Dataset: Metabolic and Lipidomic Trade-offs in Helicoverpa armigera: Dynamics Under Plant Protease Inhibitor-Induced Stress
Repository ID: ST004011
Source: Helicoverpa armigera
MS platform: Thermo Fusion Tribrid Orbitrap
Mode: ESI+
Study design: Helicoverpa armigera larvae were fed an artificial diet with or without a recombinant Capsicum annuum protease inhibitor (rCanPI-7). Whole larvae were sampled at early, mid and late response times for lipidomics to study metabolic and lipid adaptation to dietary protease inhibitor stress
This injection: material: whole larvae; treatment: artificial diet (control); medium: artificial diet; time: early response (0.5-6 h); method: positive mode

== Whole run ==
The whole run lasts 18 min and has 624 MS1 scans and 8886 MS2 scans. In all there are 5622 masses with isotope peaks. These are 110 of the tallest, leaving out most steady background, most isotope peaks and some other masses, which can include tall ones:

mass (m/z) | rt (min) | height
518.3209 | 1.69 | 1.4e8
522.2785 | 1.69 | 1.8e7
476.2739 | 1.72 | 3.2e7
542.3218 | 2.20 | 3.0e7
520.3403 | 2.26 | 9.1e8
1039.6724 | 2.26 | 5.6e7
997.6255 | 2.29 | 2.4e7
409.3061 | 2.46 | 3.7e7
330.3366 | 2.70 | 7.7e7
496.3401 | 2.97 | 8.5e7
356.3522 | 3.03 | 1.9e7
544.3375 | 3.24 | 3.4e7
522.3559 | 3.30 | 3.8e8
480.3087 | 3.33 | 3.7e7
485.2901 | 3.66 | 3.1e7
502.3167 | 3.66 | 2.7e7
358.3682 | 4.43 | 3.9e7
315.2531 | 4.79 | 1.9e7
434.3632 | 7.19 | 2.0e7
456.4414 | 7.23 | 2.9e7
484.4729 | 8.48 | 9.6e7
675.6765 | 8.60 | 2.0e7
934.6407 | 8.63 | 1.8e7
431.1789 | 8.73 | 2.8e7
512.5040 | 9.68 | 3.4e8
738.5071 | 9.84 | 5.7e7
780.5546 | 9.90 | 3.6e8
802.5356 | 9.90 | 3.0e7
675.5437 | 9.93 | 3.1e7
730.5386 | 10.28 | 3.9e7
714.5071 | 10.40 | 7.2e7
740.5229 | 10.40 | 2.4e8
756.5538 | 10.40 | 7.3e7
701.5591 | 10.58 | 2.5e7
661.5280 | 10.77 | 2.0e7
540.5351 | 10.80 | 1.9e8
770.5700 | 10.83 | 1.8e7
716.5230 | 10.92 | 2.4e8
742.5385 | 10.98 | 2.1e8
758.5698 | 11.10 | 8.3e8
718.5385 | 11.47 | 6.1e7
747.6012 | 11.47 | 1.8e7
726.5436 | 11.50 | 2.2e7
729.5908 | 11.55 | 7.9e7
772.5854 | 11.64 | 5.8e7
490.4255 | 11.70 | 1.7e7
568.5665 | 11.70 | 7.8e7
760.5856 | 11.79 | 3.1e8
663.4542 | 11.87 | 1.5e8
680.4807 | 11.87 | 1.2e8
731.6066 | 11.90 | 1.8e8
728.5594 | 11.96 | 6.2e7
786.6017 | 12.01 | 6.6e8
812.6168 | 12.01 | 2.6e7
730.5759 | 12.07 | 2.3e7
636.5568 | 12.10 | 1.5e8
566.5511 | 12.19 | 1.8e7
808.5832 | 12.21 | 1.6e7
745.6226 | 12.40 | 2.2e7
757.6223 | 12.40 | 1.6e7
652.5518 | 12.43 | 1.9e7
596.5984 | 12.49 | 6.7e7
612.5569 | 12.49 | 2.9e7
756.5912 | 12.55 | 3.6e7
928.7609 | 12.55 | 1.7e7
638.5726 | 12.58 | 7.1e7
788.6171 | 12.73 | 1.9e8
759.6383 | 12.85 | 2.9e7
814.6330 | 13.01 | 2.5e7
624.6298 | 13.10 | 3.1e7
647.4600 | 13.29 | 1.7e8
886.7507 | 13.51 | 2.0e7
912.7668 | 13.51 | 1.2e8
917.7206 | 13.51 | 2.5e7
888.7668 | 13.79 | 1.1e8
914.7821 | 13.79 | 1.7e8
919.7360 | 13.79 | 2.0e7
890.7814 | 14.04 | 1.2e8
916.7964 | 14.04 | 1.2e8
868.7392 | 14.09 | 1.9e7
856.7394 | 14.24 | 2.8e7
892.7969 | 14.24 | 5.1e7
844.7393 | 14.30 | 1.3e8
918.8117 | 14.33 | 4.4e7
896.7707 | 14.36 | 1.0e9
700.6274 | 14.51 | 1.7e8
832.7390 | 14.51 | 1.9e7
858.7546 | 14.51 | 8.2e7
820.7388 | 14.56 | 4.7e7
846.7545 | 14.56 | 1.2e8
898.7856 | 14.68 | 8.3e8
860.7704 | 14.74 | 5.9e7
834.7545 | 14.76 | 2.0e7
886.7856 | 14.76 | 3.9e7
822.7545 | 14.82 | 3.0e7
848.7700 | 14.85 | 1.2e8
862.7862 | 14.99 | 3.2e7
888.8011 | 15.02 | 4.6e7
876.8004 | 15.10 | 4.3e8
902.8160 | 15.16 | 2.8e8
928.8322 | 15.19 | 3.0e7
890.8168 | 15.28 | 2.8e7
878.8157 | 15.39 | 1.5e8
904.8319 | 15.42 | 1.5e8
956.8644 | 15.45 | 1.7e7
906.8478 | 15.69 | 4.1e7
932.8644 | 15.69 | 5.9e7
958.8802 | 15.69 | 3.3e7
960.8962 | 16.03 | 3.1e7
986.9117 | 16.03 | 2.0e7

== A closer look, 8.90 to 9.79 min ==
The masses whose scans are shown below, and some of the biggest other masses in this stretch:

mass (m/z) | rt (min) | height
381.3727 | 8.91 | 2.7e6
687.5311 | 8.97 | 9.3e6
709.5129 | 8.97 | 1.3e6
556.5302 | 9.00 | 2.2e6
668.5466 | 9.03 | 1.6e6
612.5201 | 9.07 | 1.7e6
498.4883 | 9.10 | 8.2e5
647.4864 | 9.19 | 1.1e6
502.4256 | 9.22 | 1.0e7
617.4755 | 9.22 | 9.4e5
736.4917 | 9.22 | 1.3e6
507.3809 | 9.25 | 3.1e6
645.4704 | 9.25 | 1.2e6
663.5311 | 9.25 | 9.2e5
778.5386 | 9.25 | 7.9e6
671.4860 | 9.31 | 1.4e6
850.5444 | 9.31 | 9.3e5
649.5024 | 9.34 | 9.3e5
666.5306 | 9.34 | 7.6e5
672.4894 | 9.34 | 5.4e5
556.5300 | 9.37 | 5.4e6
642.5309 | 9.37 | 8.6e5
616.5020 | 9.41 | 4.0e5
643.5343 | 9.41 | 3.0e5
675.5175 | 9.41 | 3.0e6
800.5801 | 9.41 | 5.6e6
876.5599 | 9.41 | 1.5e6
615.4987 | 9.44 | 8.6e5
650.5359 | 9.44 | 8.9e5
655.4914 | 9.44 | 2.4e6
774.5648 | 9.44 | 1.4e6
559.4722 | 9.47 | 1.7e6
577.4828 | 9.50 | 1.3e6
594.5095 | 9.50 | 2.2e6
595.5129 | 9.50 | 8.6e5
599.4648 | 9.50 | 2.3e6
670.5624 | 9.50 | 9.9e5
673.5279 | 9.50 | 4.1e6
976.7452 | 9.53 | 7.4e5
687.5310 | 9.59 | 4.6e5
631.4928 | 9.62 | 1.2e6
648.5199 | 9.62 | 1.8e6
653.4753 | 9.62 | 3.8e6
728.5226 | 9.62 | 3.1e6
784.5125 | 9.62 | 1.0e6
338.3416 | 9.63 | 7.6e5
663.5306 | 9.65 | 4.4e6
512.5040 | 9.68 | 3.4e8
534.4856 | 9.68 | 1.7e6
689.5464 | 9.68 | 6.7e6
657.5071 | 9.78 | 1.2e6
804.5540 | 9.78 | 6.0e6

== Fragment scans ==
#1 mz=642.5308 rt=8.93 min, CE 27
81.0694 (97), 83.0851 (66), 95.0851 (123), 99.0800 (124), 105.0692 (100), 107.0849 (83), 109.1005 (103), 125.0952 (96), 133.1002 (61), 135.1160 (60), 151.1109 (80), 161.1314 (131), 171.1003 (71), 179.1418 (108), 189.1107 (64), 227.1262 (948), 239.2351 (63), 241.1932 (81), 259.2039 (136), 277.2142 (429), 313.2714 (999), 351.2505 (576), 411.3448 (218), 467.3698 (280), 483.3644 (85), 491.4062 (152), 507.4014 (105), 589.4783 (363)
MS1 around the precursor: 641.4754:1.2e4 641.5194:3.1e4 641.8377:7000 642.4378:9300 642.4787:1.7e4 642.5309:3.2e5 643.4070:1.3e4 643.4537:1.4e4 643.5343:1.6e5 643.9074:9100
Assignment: Tentative composition C37H72NO7+. Confidence 0.77.
Fragment ions: 589.4783 C37H65O5+ (2 H2O + NH3 lost) | 483.3644 C28H51O6+ | 467.3698 C28H51O5+ | 411.3448 C25H47O4+ | 351.2505 C21H35O4+ | 313.2714 C19H37O3+ | 277.2142 C18H29O2+ | 259.2039 C18H27O+ | 241.1932 C18H25+ | 239.2351 C16H31O+ | 227.1262 C12H19O4+ | 189.1107 C9H17O4+ | 179.1418 C12H19O+ | 171.1003 C9H15O3+ | 161.1314 C12H17+ | 151.1109 C10H15O+ | 135.1160 C10H15+ | 133.1002 C10H13+ | 125.0952 C8H13O+ | 109.1005 C8H13+ | 107.0849 C8H11+ | 105.0692 C8H9+ | 99.0800 C6H11O+ | 95.0851 C7H11+ | 83.0851 C6H11+ | 81.0694 C6H9+

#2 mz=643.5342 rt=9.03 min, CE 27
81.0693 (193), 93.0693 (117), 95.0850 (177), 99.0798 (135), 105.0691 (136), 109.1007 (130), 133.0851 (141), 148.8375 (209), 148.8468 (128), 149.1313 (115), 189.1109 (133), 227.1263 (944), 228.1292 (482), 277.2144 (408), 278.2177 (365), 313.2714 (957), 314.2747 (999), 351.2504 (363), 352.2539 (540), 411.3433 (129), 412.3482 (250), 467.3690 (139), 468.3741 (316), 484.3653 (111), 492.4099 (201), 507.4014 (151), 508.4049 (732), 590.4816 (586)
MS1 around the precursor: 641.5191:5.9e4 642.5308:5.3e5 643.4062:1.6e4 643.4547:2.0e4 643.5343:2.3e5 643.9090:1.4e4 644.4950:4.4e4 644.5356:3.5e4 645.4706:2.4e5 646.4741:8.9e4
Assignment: The ion is C37H72NO7+. What was isolated is the M+1 isotope of that ion.

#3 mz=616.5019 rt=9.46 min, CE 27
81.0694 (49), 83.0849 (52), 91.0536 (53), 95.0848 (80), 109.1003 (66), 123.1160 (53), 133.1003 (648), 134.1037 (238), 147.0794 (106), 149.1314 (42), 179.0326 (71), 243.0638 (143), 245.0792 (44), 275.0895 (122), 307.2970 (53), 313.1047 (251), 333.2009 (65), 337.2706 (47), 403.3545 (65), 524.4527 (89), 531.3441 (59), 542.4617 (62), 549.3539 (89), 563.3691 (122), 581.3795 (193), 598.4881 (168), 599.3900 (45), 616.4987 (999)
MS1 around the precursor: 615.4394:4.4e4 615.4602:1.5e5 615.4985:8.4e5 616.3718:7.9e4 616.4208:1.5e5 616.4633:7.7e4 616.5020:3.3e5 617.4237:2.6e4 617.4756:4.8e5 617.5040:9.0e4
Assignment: Tentative composition C39H67O5+. What was isolated is the M+1 isotope of that ion. The spectrum may be mixed.

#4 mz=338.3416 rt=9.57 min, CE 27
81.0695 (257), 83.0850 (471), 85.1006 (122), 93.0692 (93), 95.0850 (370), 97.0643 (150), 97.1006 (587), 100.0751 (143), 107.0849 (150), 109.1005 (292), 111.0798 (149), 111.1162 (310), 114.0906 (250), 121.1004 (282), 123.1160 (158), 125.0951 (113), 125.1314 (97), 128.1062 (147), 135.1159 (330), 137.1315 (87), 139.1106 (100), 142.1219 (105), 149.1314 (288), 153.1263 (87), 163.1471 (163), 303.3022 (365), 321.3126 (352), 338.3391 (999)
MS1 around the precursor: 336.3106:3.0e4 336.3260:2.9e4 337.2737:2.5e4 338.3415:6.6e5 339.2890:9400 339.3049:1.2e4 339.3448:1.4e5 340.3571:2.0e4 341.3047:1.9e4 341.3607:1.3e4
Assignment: Likely formula C22H43NO ([M+H]+, ion C22H44NO+). Confidence 0.98.
Fragment ions: 338.3391 C22H44NO+ (precursor) | 321.3126 C22H41O+ (NH3 lost) | 303.3022 C22H39+ (H2O + NH3 lost) | 163.1471 C12H19+ | 153.1263 C10H17O+ | 149.1314 C11H17+ | 142.1219 C8H16NO+ | 139.1106 C9H15O+ | 137.1315 C10H17+ | 135.1159 C10H15+ | 128.1062 C7H14NO+ | 125.1314 C9H17+ | 125.0951 C8H13O+ | 123.1160 C9H15+ | 121.1004 C9H13+ | 114.0906 C6H12NO+ | 111.1162 C8H15+ | 111.0798 C7H11O+ | 109.1005 C8H13+ | 107.0849 C8H11+ | 100.0751 C5H10NO+ | 97.1006 C7H13+ | 97.0643 C6H9O+ | 95.0850 C7H11+ | 93.0692 C7H9+ | 85.1006 C6H13+ | 83.0850 C6H11+ | 81.0695 C6H9+

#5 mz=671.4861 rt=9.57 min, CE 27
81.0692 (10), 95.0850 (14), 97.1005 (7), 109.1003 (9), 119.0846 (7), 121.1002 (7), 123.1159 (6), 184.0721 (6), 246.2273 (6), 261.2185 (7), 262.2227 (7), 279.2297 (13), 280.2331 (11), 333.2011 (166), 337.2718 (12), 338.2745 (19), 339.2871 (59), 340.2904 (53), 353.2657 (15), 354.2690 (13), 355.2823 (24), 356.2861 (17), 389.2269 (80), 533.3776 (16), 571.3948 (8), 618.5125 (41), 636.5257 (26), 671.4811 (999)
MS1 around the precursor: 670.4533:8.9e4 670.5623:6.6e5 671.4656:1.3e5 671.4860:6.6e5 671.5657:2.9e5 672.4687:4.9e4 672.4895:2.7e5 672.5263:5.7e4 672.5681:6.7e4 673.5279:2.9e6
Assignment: Tentative composition C39H68NaO7+.
Fragment ions: 671.4811 C39H68NaO7+ (precursor) | 571.3948 C33H56NaO6+ | 533.3776 C30H54NaO6+ | 389.2269 C21H34NaO5+ | 355.2823 C21H39O4+ | 353.2657 C21H37O4+ | 339.2871 C21H39O3+ | 337.2718 C21H37O3+ | 333.2011 C18H30NaO4+ | 279.2297 C18H31O2+ | 121.1002 C9H13+ | 119.0846 C9H11+ | 109.1003 C8H13+ | 97.1005 C7H13+ | 95.0850 C7H11+ | 81.0692 C6H9+

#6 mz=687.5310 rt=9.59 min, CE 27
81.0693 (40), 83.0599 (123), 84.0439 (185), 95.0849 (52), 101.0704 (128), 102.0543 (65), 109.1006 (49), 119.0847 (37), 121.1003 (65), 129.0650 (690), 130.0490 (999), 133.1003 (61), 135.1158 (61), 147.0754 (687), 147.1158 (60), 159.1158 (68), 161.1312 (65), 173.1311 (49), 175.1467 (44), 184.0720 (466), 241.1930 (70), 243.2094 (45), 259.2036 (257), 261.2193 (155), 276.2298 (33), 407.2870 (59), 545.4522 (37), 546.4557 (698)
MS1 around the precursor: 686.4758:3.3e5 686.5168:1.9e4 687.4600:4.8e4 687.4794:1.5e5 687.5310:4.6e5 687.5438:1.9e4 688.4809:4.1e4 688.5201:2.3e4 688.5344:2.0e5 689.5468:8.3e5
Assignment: By mass alone: 161.1312 C12H17+, 159.1158 C12H15+, 147.1158 C11H15+, 147.0754 C5H11N2O3+, 135.1158 C10H15+, 133.1003 C10H13+, 130.0490 C5H8NO3+, 129.0650 C5H9N2O2+, 121.1003 C9H13+, 102.0543 C4H8NO2+, 101.0704 C4H9N2O+, 95.0849 C7H11+, 84.0439 C4H6NO+, 83.0599 C4H7N2+. Often a marker: 84.0439 (glutamate or glutamine fragment); isomers are possible.

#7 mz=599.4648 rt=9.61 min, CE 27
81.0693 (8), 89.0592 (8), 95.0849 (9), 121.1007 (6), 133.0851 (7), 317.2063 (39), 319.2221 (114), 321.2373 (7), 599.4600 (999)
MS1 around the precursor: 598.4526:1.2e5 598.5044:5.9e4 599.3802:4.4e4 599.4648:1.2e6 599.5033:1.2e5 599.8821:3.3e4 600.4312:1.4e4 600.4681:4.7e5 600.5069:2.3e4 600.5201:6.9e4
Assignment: Tentative composition C36H64NaO5+. Another ion of the same compound would help confirm this. Confidence 0.88.
Fragment ions: 599.4600 C36H64NaO5+ (precursor) | 321.2373 C18H34NaO3+ | 319.2221 C18H32NaO3+ | 317.2063 C18H30NaO3+ | 121.1007 C9H13+ | 95.0849 C7H11+ | 81.0693 C6H9+

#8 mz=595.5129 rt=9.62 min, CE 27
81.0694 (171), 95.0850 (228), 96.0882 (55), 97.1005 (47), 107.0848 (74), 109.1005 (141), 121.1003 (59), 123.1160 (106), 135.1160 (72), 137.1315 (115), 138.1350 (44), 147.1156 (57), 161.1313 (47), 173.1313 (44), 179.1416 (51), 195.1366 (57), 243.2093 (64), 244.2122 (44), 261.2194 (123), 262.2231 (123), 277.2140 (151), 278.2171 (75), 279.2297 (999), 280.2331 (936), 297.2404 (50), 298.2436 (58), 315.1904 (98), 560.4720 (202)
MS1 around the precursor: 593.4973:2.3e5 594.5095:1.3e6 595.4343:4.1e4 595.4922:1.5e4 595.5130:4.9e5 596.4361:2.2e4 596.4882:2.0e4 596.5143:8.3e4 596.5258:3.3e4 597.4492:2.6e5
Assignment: Likely formula C36H64O5 ([M+NH4]+, ion C36H68NO5+). What was isolated is the M+1 isotope of that ion. Confidence 0.74.

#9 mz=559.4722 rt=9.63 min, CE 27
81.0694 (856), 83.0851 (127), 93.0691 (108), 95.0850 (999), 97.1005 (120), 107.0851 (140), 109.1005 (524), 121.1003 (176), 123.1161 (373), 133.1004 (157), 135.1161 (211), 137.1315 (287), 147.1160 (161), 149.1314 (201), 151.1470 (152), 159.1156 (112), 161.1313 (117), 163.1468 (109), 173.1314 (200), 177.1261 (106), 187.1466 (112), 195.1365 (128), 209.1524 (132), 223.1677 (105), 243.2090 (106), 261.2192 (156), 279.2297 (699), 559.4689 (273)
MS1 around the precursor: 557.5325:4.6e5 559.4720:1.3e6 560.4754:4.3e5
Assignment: The ion is C36H63O4+. Confidence 0.91. Class: Fatty Acyls.
Fragment ions: 559.4689 C36H63O4+ (precursor) | 279.2297 C18H31O2+ | 261.2192 C18H29O+ | 243.2090 C18H27+ | 223.1677 C14H23O2+ | 209.1524 C13H21O2+ | 195.1365 C12H19O2+ | 187.1466 C14H19+ | 177.1261 C12H17O+ | 173.1314 C13H17+ | 163.1468 C12H19+ | 161.1313 C12H17+ | 159.1156 C12H15+ | 151.1470 C11H19+ | 149.1314 C11H17+ | 147.1160 C11H15+ | 137.1315 C10H17+ | 135.1161 C10H15+ | 133.1004 C10H13+ | 123.1161 C9H15+ | 121.1003 C9H13+ | 109.1005 C8H13+ | 107.0851 C8H11+ | 97.1005 C7H13+ | 95.0850 C7H11+ | 93.0691 C7H9+ | 83.0851 C6H11+ | 81.0694 C6H9+

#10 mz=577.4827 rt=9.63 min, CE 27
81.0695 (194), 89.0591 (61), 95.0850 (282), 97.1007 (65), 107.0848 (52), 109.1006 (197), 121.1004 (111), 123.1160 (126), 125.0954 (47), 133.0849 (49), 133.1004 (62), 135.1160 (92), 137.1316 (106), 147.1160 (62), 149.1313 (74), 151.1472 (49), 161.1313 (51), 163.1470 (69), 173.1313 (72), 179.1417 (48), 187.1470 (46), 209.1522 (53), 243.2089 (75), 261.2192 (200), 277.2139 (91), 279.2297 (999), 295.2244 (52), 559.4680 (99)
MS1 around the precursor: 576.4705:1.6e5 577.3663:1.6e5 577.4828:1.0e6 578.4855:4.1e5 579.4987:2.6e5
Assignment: Appears at about the same time as scan 7, and the two masses fit one molecule, C36H64O5, as [M+Na]+ there and [M+H]+ here. So this ion is probably C36H65O5+.
Fragment ions: 559.4680 C36H63O4+ (H2O lost) | 295.2244 C18H31O3+ | 279.2297 C18H31O2+ | 277.2139 C18H29O2+ | 261.2192 C18H29O+ | 243.2089 C18H27+ | 209.1522 C13H21O2+ | 187.1470 C14H19+ | 179.1417 C12H19O+ | 173.1313 C13H17+ | 163.1470 C12H19+ | 161.1313 C12H17+ | 151.1472 C11H19+ | 149.1313 C11H17+ | 147.1160 C11H15+ | 137.1316 C10H17+ | 135.1160 C10H15+ | 133.1004 C10H13+ | 125.0954 C8H13O+ | 123.1160 C9H15+ | 121.1004 C9H13+ | 109.1006 C8H13+ | 107.0848 C8H11+ | 97.1007 C7H13+ | 95.0850 C7H11+ | 81.0695 C6H9+

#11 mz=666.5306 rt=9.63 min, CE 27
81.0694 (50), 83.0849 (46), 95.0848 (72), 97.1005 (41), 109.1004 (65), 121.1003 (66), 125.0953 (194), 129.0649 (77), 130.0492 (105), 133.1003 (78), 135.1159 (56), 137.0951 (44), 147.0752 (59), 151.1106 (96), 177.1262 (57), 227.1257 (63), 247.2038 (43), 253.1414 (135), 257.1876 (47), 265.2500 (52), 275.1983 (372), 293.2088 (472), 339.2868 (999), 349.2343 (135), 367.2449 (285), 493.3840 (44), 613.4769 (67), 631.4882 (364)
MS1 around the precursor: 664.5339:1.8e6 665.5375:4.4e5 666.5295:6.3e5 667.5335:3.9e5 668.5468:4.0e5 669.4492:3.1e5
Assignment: Elutes with scan 5, and the two masses fit one molecule, C39H68O7, as [M+Na]+ there and [M+NH4]+ here. That would make the ion C39H72NO7+.
Fragment ions: 631.4882 C39H67O6+ (H2O + NH3 lost) | 613.4769 C39H65O5+ (2 H2O + NH3 lost) | 493.3840 C30H53O5+ | 367.2449 C21H35O5+ | 349.2343 C21H33O4+ | 339.2868 C21H39O3+ | 293.2088 C18H29O3+ | 275.1983 C18H27O2+ | 265.2500 C18H33O+ | 257.1876 C18H25O+ | 253.1414 C14H21O4+ | 247.2038 C17H27O+ | 227.1257 C12H19O4+ | 177.1262 C12H17O+ | 151.1106 C10H15O+ | 137.0951 C9H13O+ | 135.1159 C10H15+ | 133.1003 C10H13+ | 125.0953 C8H13O+ | 121.1003 C9H13+ | 109.1004 C8H13+ | 97.1005 C7H13+ | 95.0848 C7H11+ | 83.0849 C6H11+ | 81.0694 C6H9+

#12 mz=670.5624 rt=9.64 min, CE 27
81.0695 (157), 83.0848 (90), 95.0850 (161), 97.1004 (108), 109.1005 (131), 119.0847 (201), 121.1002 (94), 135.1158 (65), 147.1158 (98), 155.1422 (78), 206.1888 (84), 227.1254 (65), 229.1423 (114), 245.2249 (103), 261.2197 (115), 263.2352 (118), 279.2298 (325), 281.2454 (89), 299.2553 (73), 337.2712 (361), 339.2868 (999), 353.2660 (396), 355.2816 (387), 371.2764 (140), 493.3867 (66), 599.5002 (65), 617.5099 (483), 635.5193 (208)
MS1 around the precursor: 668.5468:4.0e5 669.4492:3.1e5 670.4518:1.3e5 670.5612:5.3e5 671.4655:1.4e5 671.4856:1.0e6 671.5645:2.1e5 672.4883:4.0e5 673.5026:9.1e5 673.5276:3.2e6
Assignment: The ion is C39H76NO7+. Confidence 0.96.
Fragment ions: 635.5193 C39H71O6+ (H2O + NH3 lost) | 617.5099 C39H69O5+ (2 H2O + NH3 lost) | 599.5002 C39H67O4+ | 371.2764 C21H39O5+ | 355.2816 C21H39O4+ | 353.2660 C21H37O4+ | 339.2868 C21H39O3+ | 337.2712 C21H37O3+ | 299.2553 C18H35O3+ | 281.2454 C18H33O2+ | 279.2298 C18H31O2+ | 263.2352 C18H31O+ | 261.2197 C18H29O+ | 245.2249 C18H29+ | 229.1423 C12H21O4+ | 206.1888 C14H24N+ | 155.1422 C10H19O+ | 147.1158 C11H15+ | 135.1158 C10H15+ | 121.1002 C9H13+ | 119.0847 C9H11+ | 109.1005 C8H13+ | 97.1004 C7H13+ | 95.0850 C7H11+ | 83.0848 C6H11+ | 81.0695 C6H9+

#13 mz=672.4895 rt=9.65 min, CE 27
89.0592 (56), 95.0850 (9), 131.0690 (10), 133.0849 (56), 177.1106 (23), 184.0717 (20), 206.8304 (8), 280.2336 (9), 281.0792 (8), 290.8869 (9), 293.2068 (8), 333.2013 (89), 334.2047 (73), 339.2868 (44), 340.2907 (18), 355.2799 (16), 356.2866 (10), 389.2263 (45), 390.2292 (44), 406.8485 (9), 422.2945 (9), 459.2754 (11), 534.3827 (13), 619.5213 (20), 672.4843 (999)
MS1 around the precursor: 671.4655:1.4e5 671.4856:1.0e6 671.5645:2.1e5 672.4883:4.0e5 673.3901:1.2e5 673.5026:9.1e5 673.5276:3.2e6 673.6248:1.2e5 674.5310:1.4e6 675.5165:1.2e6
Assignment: Tentative composition C33H70NO12+. The call may need more than this one scan.

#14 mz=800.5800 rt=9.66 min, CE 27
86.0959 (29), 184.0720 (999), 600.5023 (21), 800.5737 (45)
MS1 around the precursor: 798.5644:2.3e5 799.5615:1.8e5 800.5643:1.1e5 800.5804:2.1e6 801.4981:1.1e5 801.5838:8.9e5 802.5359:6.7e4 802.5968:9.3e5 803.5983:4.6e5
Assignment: Tentative composition C44H83NO9P+. Confidence 0.88.
Fragment ions: 800.5737 C44H83NO9P+ (precursor) | 184.0720 C5H15NO4P+

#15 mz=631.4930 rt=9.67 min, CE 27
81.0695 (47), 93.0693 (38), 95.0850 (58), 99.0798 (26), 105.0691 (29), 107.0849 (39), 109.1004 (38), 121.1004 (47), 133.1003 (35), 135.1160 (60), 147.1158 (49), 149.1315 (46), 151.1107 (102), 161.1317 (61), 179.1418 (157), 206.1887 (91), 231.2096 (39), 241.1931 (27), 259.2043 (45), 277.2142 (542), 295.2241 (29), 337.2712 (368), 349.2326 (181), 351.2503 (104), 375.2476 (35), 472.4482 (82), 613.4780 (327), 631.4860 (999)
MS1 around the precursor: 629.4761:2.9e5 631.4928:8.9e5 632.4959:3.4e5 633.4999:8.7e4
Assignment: Tentative composition C39H67O6+.
Fragment ions: 631.4860 C39H67O6+ (precursor) | 613.4780 C39H65O5+ (H2O lost) | 351.2503 C21H35O4+ | 337.2712 C21H37O3+ | 295.2241 C18H31O3+ | 277.2142 C18H29O2+ | 259.2043 C18H27O+ | 241.1931 C18H25+ | 231.2096 C17H27+ | 179.1418 C12H19O+ | 161.1317 C12H17+ | 151.1107 C10H15O+ | 149.1315 C11H17+ | 147.1158 C11H15+ | 135.1160 C10H15+ | 133.1003 C10H13+ | 121.1004 C9H13+ | 109.1004 C8H13+ | 107.0849 C8H11+ | 105.0691 C8H9+ | 99.0798 C6H11O+ | 95.0850 C7H11+ | 93.0693 C7H9+ | 81.0695 C6H9+

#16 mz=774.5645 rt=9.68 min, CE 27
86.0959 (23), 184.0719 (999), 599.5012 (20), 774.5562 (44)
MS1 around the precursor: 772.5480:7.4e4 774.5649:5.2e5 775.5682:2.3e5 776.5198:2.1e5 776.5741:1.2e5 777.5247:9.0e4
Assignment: Probably PC 34:2;O, C42H80NO9P, as [M+H]+. Confidence 0.85.
Fragment ions: 774.5562 C42H81NO9P+ (precursor) | 184.0719 C5H15NO4P+

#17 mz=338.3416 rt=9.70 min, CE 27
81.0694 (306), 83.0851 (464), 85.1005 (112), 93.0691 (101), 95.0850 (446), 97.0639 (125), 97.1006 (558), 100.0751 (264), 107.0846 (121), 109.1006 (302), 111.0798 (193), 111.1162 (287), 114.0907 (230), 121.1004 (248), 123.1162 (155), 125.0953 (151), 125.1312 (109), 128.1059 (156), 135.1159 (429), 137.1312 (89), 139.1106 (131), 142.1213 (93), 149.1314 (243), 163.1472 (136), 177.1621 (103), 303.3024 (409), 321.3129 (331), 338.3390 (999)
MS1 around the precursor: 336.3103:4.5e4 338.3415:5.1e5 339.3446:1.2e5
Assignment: Likely formula C22H43NO ([M+H]+, ion C22H44NO+). Confidence 0.98.
Fragment ions: 338.3390 C22H44NO+ (precursor) | 321.3129 C22H41O+ (NH3 lost) | 303.3024 C22H39+ (H2O + NH3 lost) | 177.1621 C13H21+ | 163.1472 C12H19+ | 149.1314 C11H17+ | 142.1213 C8H16NO+ | 139.1106 C9H15O+ | 137.1312 C10H17+ | 135.1159 C10H15+ | 128.1059 C7H14NO+ | 125.1312 C9H17+ | 125.0953 C8H13O+ | 123.1162 C9H15+ | 121.1004 C9H13+ | 114.0907 C6H12NO+ | 111.1162 C8H15+ | 111.0798 C7H11O+ | 109.1006 C8H13+ | 107.0846 C8H11+ | 100.0751 C5H10NO+ | 97.1006 C7H13+ | 97.0639 C6H9O+ | 95.0850 C7H11+ | 93.0691 C7H9+ | 85.1005 C6H13+ | 83.0851 C6H11+ | 81.0694 C6H9+

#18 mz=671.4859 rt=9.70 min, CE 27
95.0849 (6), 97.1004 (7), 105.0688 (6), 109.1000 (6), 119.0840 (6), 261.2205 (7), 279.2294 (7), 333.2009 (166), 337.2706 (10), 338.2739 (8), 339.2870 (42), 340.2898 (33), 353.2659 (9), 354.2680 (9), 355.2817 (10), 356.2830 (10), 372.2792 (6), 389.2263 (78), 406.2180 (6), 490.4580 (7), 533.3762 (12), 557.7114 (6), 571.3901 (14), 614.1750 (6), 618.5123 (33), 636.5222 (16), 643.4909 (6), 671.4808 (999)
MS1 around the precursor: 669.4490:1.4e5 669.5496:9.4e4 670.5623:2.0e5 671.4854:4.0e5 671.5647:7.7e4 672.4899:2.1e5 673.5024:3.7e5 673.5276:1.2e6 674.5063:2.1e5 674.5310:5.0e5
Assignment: Tentative composition C39H68NaO7+.
Fragment ions: 671.4808 C39H68NaO7+ (precursor) | 533.3762 C30H54NaO6+ | 389.2263 C21H34NaO5+ | 355.2817 C21H39O4+ | 353.2659 C21H37O4+ | 339.2870 C21H39O3+ | 333.2009 C18H30NaO4+ | 279.2294 C18H31O2+ | 261.2205 C18H29O+ | 97.1004 C7H13+

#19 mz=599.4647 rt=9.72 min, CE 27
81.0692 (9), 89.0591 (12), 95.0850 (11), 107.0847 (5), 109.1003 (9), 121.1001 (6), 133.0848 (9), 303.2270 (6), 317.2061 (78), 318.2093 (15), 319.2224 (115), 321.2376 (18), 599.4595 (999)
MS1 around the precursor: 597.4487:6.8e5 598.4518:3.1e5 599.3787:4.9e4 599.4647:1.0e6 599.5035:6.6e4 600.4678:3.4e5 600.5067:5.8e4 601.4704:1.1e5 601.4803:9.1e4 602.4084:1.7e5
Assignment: Tentative composition C36H64NaO5+. Another ion of the same compound would help confirm this. Confidence 0.87.
Fragment ions: 599.4595 C36H64NaO5+ (precursor) | 321.2376 C18H34NaO3+ | 319.2224 C18H32NaO3+ | 317.2061 C18H30NaO3+ | 303.2270 C18H32NaO2+ | 121.1001 C9H13+ | 109.1003 C8H13+ | 107.0847 C8H11+ | 95.0850 C7H11+ | 81.0692 C6H9+

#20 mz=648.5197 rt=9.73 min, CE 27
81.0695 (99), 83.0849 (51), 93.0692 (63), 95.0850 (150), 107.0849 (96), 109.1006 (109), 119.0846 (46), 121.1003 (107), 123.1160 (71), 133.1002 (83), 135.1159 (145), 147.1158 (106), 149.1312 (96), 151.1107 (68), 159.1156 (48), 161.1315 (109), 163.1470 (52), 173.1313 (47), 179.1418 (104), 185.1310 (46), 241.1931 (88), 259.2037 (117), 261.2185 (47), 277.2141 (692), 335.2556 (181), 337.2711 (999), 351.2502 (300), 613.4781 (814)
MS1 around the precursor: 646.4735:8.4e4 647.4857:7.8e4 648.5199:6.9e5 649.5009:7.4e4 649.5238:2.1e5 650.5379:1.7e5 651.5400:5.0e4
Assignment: Elutes with scan 15, and the two masses fit one molecule, C39H66O6, as [M+H]+ there and [M+NH4]+ here. The ion is then C39H70NO6+.
Fragment ions: 613.4781 C39H65O5+ (H2O + NH3 lost) | 351.2502 C21H35O4+ | 337.2711 C21H37O3+ | 335.2556 C21H35O3+ | 277.2141 C18H29O2+ | 259.2037 C18H27O+ | 241.1931 C18H25+ | 185.1310 C14H17+ | 179.1418 C12H19O+ | 173.1313 C13H17+ | 163.1470 C12H19+ | 161.1315 C12H17+ | 159.1156 C12H15+ | 151.1107 C10H15O+ | 149.1312 C11H17+ | 147.1158 C11H15+ | 135.1159 C10H15+ | 133.1002 C10H13+ | 123.1160 C9H15+ | 121.1003 C9H13+ | 119.0846 C9H11+ | 109.1006 C8H13+ | 107.0849 C8H11+ | 95.0850 C7H11+ | 93.0692 C7H9+ | 83.0849 C6H11+ | 81.0695 C6H9+

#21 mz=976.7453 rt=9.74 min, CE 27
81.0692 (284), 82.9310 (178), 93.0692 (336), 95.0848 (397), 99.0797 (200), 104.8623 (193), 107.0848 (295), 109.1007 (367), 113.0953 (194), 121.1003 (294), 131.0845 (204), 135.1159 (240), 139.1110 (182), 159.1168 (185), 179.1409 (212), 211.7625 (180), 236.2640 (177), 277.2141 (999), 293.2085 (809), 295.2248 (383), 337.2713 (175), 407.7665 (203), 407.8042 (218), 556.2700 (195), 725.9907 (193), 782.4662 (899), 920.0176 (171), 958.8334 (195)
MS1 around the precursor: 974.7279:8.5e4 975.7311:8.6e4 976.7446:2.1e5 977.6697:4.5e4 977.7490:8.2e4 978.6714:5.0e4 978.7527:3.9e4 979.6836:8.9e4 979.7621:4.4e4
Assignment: By mass alone: 139.1110 C9H15O+, 135.1159 C10H15+, 131.0845 C10H11+, 121.1003 C9H13+, 113.0953 C7H13O+, 109.1007 C8H13+, 107.0848 C8H11+, 99.0797 C6H11O+, 95.0848 C7H11+, 93.0692 C7H9+, 81.0692 C6H9+.

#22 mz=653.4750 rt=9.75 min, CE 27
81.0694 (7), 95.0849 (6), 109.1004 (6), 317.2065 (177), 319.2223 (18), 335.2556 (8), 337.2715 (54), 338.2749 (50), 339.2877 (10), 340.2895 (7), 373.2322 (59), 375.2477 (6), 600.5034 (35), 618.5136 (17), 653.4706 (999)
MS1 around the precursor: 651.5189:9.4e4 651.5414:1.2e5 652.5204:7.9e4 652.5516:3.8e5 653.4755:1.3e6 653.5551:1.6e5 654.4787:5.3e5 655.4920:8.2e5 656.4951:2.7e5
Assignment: Appears at about the same time as scan 15, and the two masses fit one molecule, C39H66O6, as [M+H]+ there and [M+Na]+ here. That would make the ion C39H66NaO6+.
Fragment ions: 653.4706 C39H66NaO6+ (precursor) | 373.2322 C21H34NaO4+ | 339.2877 C21H39O3+ | 337.2715 C21H37O3+ | 335.2556 C21H35O3+ | 319.2223 C18H32NaO3+ | 317.2065 C18H30NaO3+

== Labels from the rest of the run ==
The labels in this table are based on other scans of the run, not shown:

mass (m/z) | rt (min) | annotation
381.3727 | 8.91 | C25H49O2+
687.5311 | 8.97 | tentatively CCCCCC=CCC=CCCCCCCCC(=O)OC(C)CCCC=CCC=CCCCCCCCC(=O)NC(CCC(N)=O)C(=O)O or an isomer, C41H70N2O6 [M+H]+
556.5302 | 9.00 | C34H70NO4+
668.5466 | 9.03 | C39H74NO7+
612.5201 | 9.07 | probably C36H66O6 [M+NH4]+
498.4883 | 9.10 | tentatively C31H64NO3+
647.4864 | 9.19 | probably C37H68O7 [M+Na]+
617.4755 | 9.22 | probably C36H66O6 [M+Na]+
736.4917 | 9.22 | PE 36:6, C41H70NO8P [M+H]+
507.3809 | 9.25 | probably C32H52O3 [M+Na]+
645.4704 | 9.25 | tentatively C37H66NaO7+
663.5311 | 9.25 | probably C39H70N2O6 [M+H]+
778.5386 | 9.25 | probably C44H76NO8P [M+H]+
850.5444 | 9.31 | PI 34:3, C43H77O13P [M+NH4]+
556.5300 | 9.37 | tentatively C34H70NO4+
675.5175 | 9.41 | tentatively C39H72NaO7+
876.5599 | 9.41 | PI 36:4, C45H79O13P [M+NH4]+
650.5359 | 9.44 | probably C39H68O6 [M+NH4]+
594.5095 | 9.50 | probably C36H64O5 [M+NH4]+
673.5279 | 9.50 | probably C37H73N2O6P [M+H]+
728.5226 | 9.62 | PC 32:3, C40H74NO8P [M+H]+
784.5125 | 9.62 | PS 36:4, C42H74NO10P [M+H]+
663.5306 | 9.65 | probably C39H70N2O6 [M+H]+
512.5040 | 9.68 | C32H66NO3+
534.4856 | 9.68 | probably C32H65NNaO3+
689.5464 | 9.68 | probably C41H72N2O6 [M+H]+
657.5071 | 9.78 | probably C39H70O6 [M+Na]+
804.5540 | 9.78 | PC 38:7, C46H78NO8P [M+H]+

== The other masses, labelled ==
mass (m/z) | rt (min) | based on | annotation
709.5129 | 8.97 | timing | probably [M+Na]+ of the molecule that gives 687.5311 (C41H70N2O6)
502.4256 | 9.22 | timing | probably [M+NH4]+ of the molecule that gives 507.3809 (C32H52O3)
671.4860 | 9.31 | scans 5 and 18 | tentatively C39H68NaO7+, which with 649.5024 and 666.5306 fits [M+Na]+ of C39H68O7
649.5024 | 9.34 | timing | probably [M+H]+ of the molecule that gives 671.4860 (tentatively C39H68O7)
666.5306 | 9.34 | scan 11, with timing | probably [M+NH4]+ of the molecule that gives 671.4860 (tentatively C39H68O7)
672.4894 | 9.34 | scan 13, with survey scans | probably an isotope peak of 671.4860, and not the ion that its scan alone suggests
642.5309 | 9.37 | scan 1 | tentatively C37H72NO7+
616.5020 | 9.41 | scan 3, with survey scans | probably an isotope peak of 615.4987
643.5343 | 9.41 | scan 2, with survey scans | probably an isotope peak of 642.5309
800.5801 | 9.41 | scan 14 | tentatively C44H83NO9P+
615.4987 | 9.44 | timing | probably [M+H-H2O]+ of the molecule that gives 650.5359 (C39H68O6)
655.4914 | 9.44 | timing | probably [M+Na]+ of the molecule that gives 650.5359 (C39H68O6)
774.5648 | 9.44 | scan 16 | likely PC 34:2;O, C42H80NO9P [M+H]+
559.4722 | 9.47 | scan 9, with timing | probably [M+H-H2O]+ of the molecule that gives 594.5095 (C36H64O5)
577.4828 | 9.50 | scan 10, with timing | probably [M+H]+ of the molecule that gives 594.5095 (C36H64O5)
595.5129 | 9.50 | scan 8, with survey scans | probably an isotope peak of 594.5095
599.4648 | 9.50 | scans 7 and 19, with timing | probably [M+Na]+ of the molecule that gives 594.5095 (C36H64O5)
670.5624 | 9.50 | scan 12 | C39H76NO7+
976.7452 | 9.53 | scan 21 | unknown
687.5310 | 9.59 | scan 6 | unknown
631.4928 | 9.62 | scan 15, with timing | probably [M+H]+ of the molecule that gives 653.4753 (tentatively C39H66O6)
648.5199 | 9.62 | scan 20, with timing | probably [M+NH4]+ of the molecule that gives 653.4753 (tentatively C39H66O6)
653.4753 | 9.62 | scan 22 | tentatively C39H66NaO6+, which with 631.4928 and 648.5199 fits [M+Na]+ of C39H66O6
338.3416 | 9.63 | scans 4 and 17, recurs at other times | probably C22H43NO [M+H]+ (perhaps background, or a peak's tail)

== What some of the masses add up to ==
- At 8.97 min, 2 masses probably come from one molecule, tentatively CCCCCC=CCC=CCCCCCCCC(=O)OC(C)CCCC=CCC=CCCCCCCCC(=O)NC(CCC(N)=O)C(=O)O or an isomer (C41H70N2O6): 687.5311 [M+H]+ and 709.5129 [M+Na]+.
- At 9.25 min, 2 masses probably come from one molecule, C32H52O3: 507.3809 [M+Na]+ and 502.4256 [M+NH4]+.
- At 9.31 min, 3 masses probably come from one molecule, C39H68O7: 671.4860 [M+Na]+, 649.5024 [M+H]+ and 666.5306 [M+NH4]+.
- At 9.44 min, 3 masses probably come from one molecule, C39H68O6: 650.5359 [M+NH4]+, 655.4914 [M+Na]+ and 615.4987 [M+H-H2O]+.
- At 9.50 min, 4 masses probably come from one molecule, C36H64O5: 594.5095 [M+NH4]+, 577.4828 [M+H]+, 599.4648 [M+Na]+ and 559.4722 [M+H-H2O]+.
- At 9.62 min, 3 masses probably come from one molecule, C39H66O6: 653.4753 [M+Na]+, 631.4928 [M+H]+ and 648.5199 [M+NH4]+.